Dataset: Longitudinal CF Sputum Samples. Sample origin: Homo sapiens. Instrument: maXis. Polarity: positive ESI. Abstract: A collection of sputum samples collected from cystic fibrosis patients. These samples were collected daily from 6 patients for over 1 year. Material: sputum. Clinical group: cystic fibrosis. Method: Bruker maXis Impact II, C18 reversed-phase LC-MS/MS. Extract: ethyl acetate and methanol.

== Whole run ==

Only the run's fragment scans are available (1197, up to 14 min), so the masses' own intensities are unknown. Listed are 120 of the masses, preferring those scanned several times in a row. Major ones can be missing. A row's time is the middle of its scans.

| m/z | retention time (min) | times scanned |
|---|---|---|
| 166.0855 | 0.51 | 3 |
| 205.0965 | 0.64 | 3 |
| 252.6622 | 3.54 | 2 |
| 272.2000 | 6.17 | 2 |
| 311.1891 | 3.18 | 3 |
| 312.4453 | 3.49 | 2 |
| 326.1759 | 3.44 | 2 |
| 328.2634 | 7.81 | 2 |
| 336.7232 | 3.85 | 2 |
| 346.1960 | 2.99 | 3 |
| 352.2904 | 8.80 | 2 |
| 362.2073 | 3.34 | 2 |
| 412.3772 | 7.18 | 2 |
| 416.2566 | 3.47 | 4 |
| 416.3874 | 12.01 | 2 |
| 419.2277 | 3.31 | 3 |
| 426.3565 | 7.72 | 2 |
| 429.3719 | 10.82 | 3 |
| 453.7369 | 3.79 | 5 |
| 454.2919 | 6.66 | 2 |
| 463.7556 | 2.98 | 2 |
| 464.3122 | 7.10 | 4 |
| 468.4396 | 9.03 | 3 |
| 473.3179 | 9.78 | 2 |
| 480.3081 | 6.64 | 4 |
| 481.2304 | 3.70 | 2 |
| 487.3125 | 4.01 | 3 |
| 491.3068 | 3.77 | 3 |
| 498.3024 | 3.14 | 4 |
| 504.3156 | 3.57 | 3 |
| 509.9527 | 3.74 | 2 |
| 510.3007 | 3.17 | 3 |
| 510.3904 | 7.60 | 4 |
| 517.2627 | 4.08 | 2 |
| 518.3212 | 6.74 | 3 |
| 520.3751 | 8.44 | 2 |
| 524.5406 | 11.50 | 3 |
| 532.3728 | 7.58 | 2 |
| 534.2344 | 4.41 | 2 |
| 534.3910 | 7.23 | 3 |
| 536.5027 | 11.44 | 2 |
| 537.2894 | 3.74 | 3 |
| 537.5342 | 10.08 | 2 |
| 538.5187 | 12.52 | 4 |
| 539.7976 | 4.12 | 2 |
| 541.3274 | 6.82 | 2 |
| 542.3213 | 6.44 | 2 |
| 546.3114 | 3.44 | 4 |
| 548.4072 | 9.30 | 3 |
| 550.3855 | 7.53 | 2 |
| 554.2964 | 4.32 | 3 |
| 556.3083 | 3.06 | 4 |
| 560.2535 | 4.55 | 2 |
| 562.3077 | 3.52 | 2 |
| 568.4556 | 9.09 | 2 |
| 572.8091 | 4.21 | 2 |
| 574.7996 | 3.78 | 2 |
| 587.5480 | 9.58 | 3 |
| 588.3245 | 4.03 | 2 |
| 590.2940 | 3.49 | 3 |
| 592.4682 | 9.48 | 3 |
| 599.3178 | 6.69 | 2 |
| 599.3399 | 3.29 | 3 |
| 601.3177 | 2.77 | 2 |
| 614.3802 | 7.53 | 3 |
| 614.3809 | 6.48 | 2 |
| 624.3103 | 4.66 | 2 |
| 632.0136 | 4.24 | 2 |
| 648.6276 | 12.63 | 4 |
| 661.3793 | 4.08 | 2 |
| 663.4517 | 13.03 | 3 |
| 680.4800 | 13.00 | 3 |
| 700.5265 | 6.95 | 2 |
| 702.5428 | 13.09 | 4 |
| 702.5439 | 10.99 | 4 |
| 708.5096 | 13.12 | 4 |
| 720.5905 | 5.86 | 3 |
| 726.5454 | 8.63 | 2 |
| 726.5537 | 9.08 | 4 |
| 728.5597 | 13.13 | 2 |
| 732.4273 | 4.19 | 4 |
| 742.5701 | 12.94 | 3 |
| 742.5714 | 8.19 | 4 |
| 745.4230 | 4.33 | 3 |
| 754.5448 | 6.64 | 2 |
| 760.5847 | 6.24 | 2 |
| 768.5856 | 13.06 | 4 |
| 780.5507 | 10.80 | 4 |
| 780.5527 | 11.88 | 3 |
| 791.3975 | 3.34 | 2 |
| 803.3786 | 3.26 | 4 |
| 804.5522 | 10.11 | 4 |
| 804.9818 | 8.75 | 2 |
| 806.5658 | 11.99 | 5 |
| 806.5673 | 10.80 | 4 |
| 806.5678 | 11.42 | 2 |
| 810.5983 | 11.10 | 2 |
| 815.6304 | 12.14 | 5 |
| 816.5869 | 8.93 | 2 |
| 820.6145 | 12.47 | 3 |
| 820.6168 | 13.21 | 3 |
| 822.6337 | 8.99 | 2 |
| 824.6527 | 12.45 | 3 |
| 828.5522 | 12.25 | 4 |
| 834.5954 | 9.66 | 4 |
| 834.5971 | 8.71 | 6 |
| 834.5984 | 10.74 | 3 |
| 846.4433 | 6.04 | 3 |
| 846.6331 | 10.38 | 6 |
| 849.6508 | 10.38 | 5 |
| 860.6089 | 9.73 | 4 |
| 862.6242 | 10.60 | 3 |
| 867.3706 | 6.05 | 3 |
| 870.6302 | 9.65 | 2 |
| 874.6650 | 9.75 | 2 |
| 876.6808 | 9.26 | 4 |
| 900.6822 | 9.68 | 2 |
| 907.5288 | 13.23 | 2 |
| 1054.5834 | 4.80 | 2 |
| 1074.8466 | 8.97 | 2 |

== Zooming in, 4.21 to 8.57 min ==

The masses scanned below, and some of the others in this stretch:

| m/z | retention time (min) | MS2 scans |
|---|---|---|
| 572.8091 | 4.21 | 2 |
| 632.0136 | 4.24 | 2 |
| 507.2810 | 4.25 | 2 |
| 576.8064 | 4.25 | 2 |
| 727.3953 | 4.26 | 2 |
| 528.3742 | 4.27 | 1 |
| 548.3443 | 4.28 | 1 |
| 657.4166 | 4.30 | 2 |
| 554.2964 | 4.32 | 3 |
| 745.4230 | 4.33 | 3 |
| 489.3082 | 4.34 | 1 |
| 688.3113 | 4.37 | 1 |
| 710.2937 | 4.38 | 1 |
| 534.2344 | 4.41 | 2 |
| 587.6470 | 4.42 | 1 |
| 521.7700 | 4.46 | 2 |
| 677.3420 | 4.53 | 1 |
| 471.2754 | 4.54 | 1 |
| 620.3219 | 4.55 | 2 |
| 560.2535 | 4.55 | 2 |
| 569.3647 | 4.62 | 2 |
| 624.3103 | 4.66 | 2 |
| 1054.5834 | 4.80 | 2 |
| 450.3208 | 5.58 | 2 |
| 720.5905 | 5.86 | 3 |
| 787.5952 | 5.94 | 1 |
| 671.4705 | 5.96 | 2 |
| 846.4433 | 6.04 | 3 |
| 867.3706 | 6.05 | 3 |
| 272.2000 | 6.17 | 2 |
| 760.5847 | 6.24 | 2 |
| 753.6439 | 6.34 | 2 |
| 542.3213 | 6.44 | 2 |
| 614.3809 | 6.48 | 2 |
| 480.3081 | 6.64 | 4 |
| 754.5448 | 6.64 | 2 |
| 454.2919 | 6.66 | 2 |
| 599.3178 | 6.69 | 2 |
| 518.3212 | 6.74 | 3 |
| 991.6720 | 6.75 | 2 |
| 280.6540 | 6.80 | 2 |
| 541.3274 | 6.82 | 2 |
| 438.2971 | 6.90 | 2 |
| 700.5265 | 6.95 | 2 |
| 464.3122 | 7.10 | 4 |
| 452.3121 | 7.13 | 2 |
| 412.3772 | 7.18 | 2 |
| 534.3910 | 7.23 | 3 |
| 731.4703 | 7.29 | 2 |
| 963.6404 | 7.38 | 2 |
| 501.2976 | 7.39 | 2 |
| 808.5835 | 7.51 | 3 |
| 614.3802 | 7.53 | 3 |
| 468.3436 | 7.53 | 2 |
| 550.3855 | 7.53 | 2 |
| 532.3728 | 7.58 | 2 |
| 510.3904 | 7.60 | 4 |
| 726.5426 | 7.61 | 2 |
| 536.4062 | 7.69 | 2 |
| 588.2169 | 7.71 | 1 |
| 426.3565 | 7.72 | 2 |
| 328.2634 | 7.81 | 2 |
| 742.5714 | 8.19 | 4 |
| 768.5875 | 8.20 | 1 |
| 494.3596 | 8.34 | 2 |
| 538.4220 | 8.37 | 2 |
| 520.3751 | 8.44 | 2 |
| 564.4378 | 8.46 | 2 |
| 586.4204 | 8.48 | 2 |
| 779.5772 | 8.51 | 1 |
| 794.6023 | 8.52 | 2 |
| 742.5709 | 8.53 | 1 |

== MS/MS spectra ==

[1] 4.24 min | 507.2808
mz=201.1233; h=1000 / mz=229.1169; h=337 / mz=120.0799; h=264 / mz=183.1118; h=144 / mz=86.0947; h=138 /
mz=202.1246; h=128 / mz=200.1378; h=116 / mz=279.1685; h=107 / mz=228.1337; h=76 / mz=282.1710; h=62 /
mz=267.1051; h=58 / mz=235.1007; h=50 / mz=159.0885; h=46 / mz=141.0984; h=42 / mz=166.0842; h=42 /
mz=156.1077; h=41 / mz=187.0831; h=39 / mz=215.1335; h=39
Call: [M+H]+ of C25H38N4O7; a weak lead is CC(C)CC(NC(=O)C(NC(=O)C(N)CCC(=O)O)C(C)C)C(=O)NC(Cc1ccccc1)C(=O)O or something close to it. Estimated probability 0.52. Likely class: Polypeptides.
Fragment ions: 120.0799 C8H10N+; 183.1118 C9H15N2O2+; 200.1378 C9H18N3O2+; 201.1233 C9H17N2O3+; 228.1337 C10H18N3O3+; 229.1169 C10H17N2O4+; 279.1685 C15H23N2O3+

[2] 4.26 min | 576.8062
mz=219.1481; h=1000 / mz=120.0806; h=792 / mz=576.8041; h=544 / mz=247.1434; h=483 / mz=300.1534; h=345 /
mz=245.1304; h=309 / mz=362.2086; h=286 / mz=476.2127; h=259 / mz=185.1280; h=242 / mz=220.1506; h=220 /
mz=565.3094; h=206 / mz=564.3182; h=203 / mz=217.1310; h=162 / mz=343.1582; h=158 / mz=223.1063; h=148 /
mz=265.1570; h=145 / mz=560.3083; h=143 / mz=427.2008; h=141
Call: By mass alone: 120.0806 C8H10N+.

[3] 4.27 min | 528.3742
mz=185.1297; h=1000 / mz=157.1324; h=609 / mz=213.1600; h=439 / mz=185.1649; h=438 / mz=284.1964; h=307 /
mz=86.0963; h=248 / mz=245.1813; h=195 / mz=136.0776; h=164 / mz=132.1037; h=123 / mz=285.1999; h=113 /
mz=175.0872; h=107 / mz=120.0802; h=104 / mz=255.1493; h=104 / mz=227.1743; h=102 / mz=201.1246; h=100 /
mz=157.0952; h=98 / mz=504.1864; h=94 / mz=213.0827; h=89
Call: Tentative composition C26H50N5O6+.

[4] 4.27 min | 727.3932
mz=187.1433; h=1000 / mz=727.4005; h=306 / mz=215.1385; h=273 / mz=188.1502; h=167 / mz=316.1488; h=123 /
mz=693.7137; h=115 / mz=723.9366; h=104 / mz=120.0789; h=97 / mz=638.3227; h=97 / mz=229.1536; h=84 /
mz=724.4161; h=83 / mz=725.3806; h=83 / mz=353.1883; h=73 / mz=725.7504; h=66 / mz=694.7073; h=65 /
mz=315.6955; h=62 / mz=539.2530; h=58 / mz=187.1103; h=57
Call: Tentative formulas, best first: C44H59N2O3S2+, score 0.18.

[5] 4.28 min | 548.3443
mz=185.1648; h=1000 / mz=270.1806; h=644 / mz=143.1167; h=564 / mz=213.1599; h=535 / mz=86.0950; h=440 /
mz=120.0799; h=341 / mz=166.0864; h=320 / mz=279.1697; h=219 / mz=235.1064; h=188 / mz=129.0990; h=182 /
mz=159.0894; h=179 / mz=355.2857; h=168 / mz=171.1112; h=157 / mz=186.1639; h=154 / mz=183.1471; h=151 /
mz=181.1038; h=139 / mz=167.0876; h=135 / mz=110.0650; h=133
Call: Tentative composition C28H46N5O6+. A better scan would help confirm this. Estimated probability 0.74.
Fragment ions: 120.0799 C8H10N+; 143.1167 C7H15N2O+; 166.0864 C9H12NO2+; 171.1112 C8H15N2O2+; 185.1648 C10H21N2O+; 213.1599 C11H21N2O2+; 235.1064 C12H15N2O3+; 270.1806 C13H24N3O3+; 279.1697 C15H23N2O3+

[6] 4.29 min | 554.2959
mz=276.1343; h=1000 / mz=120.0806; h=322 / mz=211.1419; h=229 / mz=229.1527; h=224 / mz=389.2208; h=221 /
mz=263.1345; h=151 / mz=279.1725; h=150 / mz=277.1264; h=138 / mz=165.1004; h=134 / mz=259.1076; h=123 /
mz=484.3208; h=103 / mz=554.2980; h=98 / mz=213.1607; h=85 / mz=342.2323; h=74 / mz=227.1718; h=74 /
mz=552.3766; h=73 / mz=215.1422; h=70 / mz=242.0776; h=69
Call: Tentative composition C29H40N5O6+. Estimated probability 0.69.
Fragment ions: 120.0806 C8H10N+; 165.1004 C7H11N5+•; 211.1419 C9H17N5O+•; 215.1422 C15H19O+; 259.1076 C14H15N2O3+; 263.1345 C9H19N4O5+; 279.1725 C20H23O+; 389.2208 C25H29N2O2+; 554.2980 C29H40N5O6+ precursor
Possible structures for C29H39N5O6 [M+H]+ (probability): CC(C)CC(NC(=O)C(N)Cc1ccccc1)C(=O)NC(C)C(=O)NC(Cc1ccccc1)C(=O)NCC(=O)O: 4%; CC(C)CC(NC(=O)C(CCC(N)=O)NC(=O)C(N)Cc1ccccc1)C(=O)NC(Cc1ccccc1)C(=O)O (in silico): 4%; CCC(C)C(NC(=O)C(CCC(N)=O)NC(=O)C(N)Cc1ccccc1)C(=O)NC(Cc1ccccc1)C(=O)O (in silico): 3%; something else: 89%

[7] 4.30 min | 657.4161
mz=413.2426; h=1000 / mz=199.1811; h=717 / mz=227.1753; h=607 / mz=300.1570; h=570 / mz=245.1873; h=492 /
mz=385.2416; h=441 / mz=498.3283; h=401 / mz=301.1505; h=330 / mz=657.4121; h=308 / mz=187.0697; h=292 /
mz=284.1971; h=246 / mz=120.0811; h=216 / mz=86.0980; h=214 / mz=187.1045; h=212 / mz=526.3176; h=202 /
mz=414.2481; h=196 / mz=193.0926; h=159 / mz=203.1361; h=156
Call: Tentative composition C31H57N6O9+. Estimated probability 0.56.
Fragment ions: 120.0811 C8H10N+; 187.0697 C7H11N2O4+; 193.0926 C5H13N4O4+; 227.1753 C12H23N2O2+; 245.1873 C15H23N3+•; 657.4121 C31H57N6O9+ precursor
Possible structures for C31H56N6O9 [M+H]+ (probability): CCC(C)C(N)C(=O)NC(CCC(=O)O)C(=O)NCC(=O)NC(C(=O)NC(C(=O)NC(CC(C)C)C(=O)O)C(C)CC)C(C)CC (in silico): 11%; something else: 89%

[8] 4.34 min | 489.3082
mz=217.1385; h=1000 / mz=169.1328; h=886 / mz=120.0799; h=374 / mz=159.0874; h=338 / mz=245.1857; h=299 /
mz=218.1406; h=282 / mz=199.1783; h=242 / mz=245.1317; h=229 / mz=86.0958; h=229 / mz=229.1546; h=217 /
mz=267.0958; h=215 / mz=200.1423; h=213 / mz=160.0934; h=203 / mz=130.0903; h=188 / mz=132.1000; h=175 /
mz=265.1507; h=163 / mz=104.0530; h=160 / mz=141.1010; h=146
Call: By mass alone: 169.1328 C9H17N2O+, 120.0799 C8H10N+, 86.0958 C5H12N+.

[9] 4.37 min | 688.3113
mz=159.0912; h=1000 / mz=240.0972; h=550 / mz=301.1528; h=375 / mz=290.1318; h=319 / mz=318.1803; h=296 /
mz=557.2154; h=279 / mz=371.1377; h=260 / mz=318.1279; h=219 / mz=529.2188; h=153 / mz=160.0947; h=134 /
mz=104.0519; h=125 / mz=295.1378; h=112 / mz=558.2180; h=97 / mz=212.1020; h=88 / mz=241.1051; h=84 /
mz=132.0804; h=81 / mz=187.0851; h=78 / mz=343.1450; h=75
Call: By mass alone: 159.0912 C10H11N2+, 132.0804 C9H10N+.

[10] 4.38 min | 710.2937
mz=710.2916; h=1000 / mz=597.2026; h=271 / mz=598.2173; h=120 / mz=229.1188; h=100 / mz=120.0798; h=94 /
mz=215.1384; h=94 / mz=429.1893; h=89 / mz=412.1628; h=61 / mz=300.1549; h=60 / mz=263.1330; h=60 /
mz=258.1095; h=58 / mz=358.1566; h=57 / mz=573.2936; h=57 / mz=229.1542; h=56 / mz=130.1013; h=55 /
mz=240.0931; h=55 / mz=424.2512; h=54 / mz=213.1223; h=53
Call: By mass alone: 120.0798 C8H10N+.

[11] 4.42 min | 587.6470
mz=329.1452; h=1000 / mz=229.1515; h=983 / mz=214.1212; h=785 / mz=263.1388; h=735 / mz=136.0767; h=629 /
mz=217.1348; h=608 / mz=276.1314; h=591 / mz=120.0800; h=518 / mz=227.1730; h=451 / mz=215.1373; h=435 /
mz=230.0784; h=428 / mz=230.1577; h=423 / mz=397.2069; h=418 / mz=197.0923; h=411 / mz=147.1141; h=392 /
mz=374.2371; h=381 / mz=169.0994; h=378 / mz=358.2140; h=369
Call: By mass alone: 120.0800 C8H10N+.

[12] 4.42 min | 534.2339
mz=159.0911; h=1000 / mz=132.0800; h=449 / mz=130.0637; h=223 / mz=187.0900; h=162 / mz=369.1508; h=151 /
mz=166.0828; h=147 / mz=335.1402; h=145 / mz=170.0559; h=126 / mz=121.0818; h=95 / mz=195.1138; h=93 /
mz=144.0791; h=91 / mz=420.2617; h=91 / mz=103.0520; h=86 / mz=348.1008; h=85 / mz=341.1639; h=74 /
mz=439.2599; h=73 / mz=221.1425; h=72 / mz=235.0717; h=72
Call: Tentative composition C28H32N5O6+. Estimated probability 0.79.
Fragment ions: 130.0637 C9H8N+; 132.0800 C9H10N+; 159.0911 C10H11N2+; 170.0559 C6H8N3O3+; 341.1639 C23H21N2O+

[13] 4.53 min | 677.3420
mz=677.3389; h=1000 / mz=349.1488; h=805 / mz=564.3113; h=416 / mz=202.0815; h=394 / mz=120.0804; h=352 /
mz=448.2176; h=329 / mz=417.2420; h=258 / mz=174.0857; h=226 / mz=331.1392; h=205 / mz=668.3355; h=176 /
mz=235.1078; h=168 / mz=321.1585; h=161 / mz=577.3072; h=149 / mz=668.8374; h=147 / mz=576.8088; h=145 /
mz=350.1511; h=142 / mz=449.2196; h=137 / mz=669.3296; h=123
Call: By mass alone: 174.0857 C6H12N3O3+, 120.0804 C8H10N+.

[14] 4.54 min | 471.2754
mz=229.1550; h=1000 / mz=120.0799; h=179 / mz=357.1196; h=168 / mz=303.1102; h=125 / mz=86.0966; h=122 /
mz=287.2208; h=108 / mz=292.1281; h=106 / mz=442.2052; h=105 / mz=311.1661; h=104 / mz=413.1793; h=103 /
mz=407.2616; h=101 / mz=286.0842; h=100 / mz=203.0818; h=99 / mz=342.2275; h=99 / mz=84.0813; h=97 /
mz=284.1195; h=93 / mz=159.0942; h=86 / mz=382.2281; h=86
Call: By mass alone: 120.0799 C8H10N+, 86.0966 C5H12N+.

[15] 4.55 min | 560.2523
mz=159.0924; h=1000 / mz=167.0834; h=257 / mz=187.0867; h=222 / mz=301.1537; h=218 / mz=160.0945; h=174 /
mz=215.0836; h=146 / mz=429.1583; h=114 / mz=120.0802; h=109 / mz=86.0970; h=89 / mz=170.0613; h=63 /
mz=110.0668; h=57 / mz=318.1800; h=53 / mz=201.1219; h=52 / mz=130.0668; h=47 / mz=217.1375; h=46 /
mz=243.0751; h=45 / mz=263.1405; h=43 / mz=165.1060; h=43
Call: Likely formula C27H37N5O6S ([M+H]+, ion C27H38N5O6S+).

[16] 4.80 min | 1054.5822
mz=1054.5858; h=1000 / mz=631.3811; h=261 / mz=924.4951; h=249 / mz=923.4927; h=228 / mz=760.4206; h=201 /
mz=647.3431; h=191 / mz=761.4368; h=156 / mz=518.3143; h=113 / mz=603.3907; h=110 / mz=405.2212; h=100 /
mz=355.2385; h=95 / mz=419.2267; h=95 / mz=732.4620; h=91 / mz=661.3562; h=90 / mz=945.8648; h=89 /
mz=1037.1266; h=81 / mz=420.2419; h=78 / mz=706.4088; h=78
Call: Unknown.

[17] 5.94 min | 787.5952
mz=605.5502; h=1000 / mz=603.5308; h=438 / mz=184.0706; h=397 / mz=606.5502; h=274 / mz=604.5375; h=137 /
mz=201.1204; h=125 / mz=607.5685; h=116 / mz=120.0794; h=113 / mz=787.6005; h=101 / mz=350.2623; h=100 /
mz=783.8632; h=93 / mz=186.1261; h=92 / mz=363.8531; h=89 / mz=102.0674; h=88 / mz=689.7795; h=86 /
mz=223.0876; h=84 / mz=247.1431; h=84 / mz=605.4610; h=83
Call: Tentative composition C43H84N2O8P+.
Fragment ions: 120.0794 C8H10N+; 186.1261 C13H16N+; 247.1431 C14H19N2O2+; 604.5375 C35H75NO4P+; 605.4610 C32H66N2O6P+; 787.6005 C43H84N2O8P+ precursor

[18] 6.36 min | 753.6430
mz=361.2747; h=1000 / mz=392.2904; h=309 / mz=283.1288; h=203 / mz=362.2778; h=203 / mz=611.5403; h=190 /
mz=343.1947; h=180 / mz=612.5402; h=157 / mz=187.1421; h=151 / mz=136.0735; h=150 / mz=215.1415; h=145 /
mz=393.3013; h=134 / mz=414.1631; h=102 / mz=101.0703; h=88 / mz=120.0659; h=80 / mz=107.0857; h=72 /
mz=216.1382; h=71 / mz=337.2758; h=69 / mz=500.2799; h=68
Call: By mass alone: 107.0857 C8H11+, 101.0703 C4H9N2O+.

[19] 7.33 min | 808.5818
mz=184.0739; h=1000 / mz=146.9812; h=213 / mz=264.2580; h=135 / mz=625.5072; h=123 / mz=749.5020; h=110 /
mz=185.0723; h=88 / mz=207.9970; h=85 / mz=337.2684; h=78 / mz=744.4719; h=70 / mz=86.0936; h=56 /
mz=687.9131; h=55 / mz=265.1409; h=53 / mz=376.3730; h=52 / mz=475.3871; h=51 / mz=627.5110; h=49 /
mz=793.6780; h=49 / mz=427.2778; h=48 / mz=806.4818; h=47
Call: Likely the lipid PC 38:5 (C46H82NO8P, [M+H]+). Estimated probability 0.82.
Fragment ions: 475.3871 C27H56O4P+

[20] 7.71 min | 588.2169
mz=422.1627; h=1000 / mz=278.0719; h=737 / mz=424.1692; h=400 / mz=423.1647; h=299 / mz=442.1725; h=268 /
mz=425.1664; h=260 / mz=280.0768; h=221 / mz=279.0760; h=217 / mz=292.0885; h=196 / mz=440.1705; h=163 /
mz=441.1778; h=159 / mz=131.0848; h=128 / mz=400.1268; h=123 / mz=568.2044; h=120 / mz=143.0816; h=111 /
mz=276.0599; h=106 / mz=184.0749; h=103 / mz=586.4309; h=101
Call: By mass alone: 131.0848 C10H11+. Tentative formulas, best first: C28H34N3O11+, score 0.16.

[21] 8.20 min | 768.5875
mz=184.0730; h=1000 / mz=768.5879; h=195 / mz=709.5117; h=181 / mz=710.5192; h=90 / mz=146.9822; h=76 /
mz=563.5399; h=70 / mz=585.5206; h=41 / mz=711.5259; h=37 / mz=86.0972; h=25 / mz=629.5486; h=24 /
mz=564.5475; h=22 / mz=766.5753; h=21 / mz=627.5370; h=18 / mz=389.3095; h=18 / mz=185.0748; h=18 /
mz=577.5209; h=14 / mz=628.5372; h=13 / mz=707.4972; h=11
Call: Likely the lipid PC O-36:4 (C44H82NO7P, [M+H]+). A better scan would help confirm this. Estimated probability 0.84.
Fragment ions: 585.5206 C39H69O3+; 709.5117 C41H74O7P+ (loss of C3H9N); 768.5879 C44H83NO7P+ precursor

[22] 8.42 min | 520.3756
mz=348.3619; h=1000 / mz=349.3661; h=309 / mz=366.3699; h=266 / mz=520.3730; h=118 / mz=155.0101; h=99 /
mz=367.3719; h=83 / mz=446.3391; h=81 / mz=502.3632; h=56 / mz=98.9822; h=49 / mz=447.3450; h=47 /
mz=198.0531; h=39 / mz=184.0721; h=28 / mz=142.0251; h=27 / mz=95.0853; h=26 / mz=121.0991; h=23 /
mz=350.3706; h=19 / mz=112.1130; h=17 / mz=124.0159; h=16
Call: Likely the lipid LPE O-22:2 (C27H54NO6P, [M+H]+). Estimated probability 0.88.
Fragment ions: 155.0101 C3H8O5P+; 348.3619 C24H46N+; 366.3699 C24H48NO+; 446.3391 C24H49NO4P+ (loss of C3H6O2); 502.3632 C27H53NO5P+ (loss of H2O); 520.3730 C27H55NO6P+ precursor

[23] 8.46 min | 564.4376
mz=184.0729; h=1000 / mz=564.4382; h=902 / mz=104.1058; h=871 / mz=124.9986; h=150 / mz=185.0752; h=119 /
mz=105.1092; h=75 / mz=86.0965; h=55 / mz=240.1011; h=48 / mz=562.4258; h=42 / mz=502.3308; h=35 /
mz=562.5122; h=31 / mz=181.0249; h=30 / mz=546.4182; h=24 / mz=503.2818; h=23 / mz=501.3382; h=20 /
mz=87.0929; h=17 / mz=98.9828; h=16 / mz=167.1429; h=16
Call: Tentatively the lipid LPC O-22:1 (C30H62NO6P, [M+H]+). Estimated probability 0.94.
Fragment ions: 86.0965 C5H12N+; 104.1058 C5H14NO+; 124.9986 C2H6O4P+; 564.4382 C30H63NO6P+ precursor

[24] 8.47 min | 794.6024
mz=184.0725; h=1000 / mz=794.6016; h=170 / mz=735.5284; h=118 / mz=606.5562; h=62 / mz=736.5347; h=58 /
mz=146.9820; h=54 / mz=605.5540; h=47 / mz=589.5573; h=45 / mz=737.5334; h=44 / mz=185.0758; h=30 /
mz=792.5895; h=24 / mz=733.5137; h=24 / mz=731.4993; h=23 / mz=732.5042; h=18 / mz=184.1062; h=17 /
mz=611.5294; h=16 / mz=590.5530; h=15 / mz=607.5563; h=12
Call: Tentatively the lipid PC O-38:5 (C46H84NO7P, [M+H]+). A better scan would help confirm this. Estimated probability 0.63.
Fragment ions: 735.5284 C43H76O7P+ (loss of C3H9N); 794.6016 C46H85NO7P+ precursor

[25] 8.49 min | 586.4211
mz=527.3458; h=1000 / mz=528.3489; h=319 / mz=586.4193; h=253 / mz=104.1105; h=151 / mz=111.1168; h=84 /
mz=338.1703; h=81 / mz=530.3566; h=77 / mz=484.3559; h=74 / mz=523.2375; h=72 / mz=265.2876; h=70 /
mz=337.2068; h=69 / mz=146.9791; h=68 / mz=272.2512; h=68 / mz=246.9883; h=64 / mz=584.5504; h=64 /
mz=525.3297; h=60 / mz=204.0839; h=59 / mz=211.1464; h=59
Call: Comes out with scan 23, and the two masses fit one molecule, C30H62NO6P, as [M+H]+ there and [M+Na]+ here. Likely the lipid LPC O-22:1 (C30H62NO6P, [M+Na]+). Estimated probability 0.72.
Fragment ions: 111.1168 C8H15+; 211.1464 C16H19+; 265.2876 C19H37+; 527.3458 C27H53NaO6P+ (loss of C3H9N); 530.3566 C26H54NNaO6P+ (loss of C4H8); 586.4193 C30H62NNaO6P+ precursor

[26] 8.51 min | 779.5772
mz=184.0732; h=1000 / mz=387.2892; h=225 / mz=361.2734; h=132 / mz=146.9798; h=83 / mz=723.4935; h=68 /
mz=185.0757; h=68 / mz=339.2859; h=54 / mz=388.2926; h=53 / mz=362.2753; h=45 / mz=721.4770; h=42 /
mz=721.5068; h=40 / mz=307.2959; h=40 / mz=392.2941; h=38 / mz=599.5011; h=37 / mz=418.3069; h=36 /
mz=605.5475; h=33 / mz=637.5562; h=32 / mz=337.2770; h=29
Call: Likely formula C45H80NO7P ([M+H]+, ion C45H81NO7P+). Estimated probability 0.76. Likely class: Glycerophospholipids. The selected precursor is its M+1 isotope peak.

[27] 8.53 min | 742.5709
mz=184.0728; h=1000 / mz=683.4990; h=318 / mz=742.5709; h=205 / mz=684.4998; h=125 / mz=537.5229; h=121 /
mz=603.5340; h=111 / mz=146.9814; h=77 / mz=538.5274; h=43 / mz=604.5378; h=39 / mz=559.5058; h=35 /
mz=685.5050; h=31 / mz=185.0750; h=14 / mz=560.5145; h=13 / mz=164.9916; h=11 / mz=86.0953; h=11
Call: Likely the lipid PC O-34:3 (C42H80NO7P, [M+H]+). Estimated probability 0.77.
Fragment ions: 537.5229 C35H69O3+; 603.5340 C39H71O4+; 683.4990 C39H72O7P+ (loss of C3H9N); 742.5709 C42H81NO7P+ precursor

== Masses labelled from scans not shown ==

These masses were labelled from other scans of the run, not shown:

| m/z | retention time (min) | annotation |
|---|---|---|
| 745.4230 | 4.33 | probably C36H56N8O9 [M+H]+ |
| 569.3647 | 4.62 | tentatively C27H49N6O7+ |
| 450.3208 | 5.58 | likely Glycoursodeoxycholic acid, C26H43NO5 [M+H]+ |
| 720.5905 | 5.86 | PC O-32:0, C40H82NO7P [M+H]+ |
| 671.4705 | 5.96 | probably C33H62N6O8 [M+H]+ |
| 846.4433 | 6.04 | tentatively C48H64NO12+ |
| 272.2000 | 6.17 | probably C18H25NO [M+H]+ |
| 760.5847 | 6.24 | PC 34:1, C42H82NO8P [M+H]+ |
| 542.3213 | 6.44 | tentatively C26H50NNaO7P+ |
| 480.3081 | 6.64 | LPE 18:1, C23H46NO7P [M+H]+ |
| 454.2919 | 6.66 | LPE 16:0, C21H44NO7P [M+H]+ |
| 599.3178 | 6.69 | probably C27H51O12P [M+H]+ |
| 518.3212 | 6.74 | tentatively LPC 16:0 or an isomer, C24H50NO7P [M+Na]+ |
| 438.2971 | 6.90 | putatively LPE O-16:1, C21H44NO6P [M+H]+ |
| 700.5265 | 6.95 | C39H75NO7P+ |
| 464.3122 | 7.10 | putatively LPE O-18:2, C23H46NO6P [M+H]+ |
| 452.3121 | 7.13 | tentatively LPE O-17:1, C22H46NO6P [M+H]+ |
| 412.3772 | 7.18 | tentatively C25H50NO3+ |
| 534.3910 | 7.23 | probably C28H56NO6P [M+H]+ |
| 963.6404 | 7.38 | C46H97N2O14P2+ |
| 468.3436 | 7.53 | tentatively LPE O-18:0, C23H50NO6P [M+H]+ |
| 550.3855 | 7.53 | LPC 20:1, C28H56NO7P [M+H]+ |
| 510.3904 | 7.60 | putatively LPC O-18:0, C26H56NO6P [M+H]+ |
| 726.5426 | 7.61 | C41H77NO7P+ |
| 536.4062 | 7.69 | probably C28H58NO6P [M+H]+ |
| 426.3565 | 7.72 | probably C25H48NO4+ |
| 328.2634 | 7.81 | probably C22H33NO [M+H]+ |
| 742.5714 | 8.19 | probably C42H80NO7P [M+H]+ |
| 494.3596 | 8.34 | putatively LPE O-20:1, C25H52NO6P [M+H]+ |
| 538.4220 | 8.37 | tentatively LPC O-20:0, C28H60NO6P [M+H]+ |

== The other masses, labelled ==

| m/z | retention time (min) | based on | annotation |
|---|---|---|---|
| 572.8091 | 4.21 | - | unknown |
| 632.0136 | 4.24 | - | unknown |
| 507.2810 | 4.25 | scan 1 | tentatively CC(C)CC(NC(=O)C(NC(=O)C(N)CCC(=O)O)C(C)C)C(=O)NC(Cc1ccccc1)C(=O)O or an isomer, C25H38N4O7 [M+H]+ |
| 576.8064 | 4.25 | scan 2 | unknown |
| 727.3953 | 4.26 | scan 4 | unknown |
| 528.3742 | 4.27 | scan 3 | tentatively C26H50N5O6+ |
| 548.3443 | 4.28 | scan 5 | tentatively C28H46N5O6+ |
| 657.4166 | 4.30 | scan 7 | tentatively C31H57N6O9+ |
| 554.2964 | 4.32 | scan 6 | tentatively C29H40N5O6+ |
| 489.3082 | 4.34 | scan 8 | unknown |
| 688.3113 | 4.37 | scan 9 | unknown |
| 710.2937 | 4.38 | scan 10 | unknown |
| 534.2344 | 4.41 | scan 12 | tentatively C28H32N5O6+ |
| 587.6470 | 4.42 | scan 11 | unknown |
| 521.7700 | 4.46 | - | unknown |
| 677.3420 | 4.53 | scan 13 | unknown |
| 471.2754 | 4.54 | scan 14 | unknown |
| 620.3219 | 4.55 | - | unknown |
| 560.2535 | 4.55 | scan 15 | probably C27H37N5O6S [M+H]+ |
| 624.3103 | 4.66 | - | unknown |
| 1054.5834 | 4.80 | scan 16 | unknown |
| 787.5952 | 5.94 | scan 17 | tentatively C43H84N2O8P+ |
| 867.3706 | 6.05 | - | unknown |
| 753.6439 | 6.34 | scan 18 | unknown |
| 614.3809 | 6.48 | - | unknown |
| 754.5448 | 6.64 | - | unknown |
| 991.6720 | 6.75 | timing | probably [2M+H]+ of the molecule that gives 518.3212 (tentatively LPC 16:0 or an isomer) |
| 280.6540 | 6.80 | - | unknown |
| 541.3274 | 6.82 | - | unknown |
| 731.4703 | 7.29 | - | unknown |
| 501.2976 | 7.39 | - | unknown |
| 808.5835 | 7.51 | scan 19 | likely PC 38:5, C46H82NO8P [M+H]+ |
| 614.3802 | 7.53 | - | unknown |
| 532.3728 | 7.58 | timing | probably [M+Na]+ of the molecule that gives 510.3904 (putatively LPC O-18:0) |
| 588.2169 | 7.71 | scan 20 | unknown |
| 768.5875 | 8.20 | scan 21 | likely PC O-36:4, C44H82NO7P [M+H]+ |
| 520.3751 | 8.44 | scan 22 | likely LPE O-22:2, C27H54NO6P [M+H]+ |
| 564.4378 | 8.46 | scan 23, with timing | probably [M+H]+ of the molecule that gives 586.4204 (likely LPC O-22:1) |
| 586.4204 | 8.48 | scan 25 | likely LPC O-22:1, C30H62NO6P [M+Na]+ |
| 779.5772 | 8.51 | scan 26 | perhaps an isotope peak of C45H81NO7P+ |
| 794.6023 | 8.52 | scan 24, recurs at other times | tentatively PC O-38:5, C46H84NO7P [M+H]+ (perhaps background, or a peak's tail) |
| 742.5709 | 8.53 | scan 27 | likely PC O-34:3, C42H80NO7P [M+H]+ |

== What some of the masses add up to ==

- At 6.74 min, 2 masses probably come from one molecule, tentatively LPC 16:0 or an isomer (C24H50NO7P): 518.3212 [M+Na]+ and 991.6720 [2M+H]+.
- At 7.60 min, 2 masses probably come from one molecule, putatively LPC O-18:0 (C26H56NO6P): 510.3904 [M+H]+ and 532.3728 [M+Na]+.
- At 8.48 min, 2 masses probably come from one molecule, likely LPC O-22:1 (C30H62NO6P): 586.4204 [M+Na]+ and 564.4378 [M+H]+.